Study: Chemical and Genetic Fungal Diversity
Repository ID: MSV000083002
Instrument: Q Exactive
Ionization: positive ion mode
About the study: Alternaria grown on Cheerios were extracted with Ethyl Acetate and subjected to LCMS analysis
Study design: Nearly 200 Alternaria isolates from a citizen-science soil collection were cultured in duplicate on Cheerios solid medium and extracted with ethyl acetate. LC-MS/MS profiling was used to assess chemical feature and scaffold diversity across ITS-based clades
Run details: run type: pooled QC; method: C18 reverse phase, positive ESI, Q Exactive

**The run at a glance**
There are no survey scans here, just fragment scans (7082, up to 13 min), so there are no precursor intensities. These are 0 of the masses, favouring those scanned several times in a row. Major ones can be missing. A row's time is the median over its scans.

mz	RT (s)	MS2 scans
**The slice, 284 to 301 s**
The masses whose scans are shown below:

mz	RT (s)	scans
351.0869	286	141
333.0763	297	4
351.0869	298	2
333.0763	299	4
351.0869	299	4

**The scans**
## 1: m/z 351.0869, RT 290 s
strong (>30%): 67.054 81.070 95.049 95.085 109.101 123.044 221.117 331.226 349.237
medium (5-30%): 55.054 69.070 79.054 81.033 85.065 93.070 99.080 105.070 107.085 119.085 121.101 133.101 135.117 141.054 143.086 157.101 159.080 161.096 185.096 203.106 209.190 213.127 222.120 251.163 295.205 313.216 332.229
Ion formula probably C20H15O6+. A better scan would help confirm this.

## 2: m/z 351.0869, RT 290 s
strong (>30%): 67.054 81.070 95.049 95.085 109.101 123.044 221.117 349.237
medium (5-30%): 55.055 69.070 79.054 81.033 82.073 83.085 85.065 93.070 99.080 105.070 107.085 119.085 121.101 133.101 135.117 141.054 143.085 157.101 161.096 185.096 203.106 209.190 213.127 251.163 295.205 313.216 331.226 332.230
Ion formula probably C20H15O6+. A better scan would help confirm this.

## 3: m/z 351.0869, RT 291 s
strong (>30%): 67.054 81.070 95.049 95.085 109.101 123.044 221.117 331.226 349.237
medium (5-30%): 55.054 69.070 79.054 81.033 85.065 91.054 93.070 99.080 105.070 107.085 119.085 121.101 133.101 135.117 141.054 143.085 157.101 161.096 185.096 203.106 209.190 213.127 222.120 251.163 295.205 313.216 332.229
Ion formula probably C20H15O6+. A better scan would help confirm this.

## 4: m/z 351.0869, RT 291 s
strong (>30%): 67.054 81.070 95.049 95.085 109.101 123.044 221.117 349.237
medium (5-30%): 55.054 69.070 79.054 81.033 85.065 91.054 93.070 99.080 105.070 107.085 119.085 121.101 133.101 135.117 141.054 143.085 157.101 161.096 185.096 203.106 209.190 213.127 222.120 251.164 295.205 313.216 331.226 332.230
Ion formula probably C20H15O6+. A better scan would help confirm this.

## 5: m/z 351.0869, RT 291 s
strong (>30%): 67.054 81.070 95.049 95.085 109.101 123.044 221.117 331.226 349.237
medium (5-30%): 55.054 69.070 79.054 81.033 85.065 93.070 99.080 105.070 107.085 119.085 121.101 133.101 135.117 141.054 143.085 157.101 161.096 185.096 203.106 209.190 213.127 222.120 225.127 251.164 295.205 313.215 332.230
Ion formula probably C20H15O6+. A better scan would help confirm this.

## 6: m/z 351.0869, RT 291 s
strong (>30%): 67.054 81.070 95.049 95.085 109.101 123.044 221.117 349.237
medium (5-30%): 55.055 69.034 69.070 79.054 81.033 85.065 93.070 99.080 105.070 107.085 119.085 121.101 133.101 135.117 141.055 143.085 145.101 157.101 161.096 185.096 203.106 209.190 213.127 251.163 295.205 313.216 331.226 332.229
Ion formula probably C20H15O6+. A better scan would help confirm this.

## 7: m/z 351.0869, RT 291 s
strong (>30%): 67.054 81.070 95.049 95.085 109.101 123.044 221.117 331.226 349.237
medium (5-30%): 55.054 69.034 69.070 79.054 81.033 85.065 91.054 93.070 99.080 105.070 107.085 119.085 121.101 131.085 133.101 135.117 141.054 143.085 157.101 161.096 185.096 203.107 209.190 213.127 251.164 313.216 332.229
Ion formula probably C20H15O6+. A better scan would help confirm this.

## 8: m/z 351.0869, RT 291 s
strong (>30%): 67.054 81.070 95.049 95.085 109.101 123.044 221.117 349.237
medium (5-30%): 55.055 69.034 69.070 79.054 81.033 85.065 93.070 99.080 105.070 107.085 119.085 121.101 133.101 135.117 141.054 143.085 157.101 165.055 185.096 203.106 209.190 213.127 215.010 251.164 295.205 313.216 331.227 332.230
Ion formula probably C20H15O6+. A better scan would help confirm this.

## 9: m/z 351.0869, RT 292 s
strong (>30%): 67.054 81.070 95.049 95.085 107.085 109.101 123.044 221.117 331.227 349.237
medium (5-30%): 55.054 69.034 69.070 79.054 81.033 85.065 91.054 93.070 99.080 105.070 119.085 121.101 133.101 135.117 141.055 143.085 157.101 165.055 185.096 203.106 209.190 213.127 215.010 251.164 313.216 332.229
Ion formula probably C20H15O6+. A better scan would help confirm this.

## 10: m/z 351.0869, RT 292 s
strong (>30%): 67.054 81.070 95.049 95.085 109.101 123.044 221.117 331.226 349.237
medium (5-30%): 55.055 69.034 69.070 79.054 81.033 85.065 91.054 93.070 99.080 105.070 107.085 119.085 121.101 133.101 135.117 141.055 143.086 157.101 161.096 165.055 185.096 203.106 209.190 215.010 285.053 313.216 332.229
Ion formula probably C20H15O6+. A better scan would help confirm this.

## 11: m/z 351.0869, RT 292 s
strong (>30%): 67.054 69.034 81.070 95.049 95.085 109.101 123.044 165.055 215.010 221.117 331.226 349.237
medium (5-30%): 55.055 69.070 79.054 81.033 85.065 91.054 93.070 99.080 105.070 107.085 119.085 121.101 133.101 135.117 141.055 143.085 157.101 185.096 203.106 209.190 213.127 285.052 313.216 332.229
Ion formula probably C20H15O6+. A better scan would help confirm this.

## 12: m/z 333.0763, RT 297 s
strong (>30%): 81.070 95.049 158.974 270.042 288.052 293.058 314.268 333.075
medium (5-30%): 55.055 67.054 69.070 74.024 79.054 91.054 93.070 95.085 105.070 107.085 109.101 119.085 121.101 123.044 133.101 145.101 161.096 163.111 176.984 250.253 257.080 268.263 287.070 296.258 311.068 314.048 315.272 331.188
Ion formula probably C20H13O5+. A better scan would help confirm this.

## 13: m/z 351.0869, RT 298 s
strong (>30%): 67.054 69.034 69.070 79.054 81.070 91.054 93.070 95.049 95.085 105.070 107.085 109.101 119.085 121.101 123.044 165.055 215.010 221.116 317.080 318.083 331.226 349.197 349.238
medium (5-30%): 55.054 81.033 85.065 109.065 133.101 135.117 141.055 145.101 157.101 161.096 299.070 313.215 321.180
Ion formula probably C20H15O6+. A better scan would help confirm this.

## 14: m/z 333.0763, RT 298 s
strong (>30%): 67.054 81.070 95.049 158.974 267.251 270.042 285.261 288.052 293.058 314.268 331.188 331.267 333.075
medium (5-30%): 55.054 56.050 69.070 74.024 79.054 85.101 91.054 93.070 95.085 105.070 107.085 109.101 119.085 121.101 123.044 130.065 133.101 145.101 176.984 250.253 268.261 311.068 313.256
Ion formula probably C20H13O5+. A better scan would help confirm this. Much of the strong signal is not assigned to this ion.

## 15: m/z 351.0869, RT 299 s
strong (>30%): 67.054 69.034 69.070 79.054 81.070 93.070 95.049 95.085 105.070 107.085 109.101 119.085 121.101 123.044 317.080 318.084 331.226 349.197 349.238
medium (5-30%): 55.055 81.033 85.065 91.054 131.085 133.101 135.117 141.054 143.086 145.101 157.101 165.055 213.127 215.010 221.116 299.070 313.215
Ion formula probably C20H15O6+. A better scan would help confirm this.

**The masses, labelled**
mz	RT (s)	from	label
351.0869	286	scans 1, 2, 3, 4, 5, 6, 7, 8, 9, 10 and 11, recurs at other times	tentatively C20H15O6+ (perhaps background, or a peak's tail)
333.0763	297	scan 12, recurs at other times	tentatively C20H13O5+ (perhaps background, or a peak's tail)
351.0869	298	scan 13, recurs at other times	tentatively C20H15O6+ (perhaps background, or a peak's tail)
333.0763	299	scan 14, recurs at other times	tentatively C20H13O5+ (the spectrum may be mixed) (perhaps background, or a peak's tail)
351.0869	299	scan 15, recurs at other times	tentatively C20H15O6+ (perhaps background, or a peak's tail)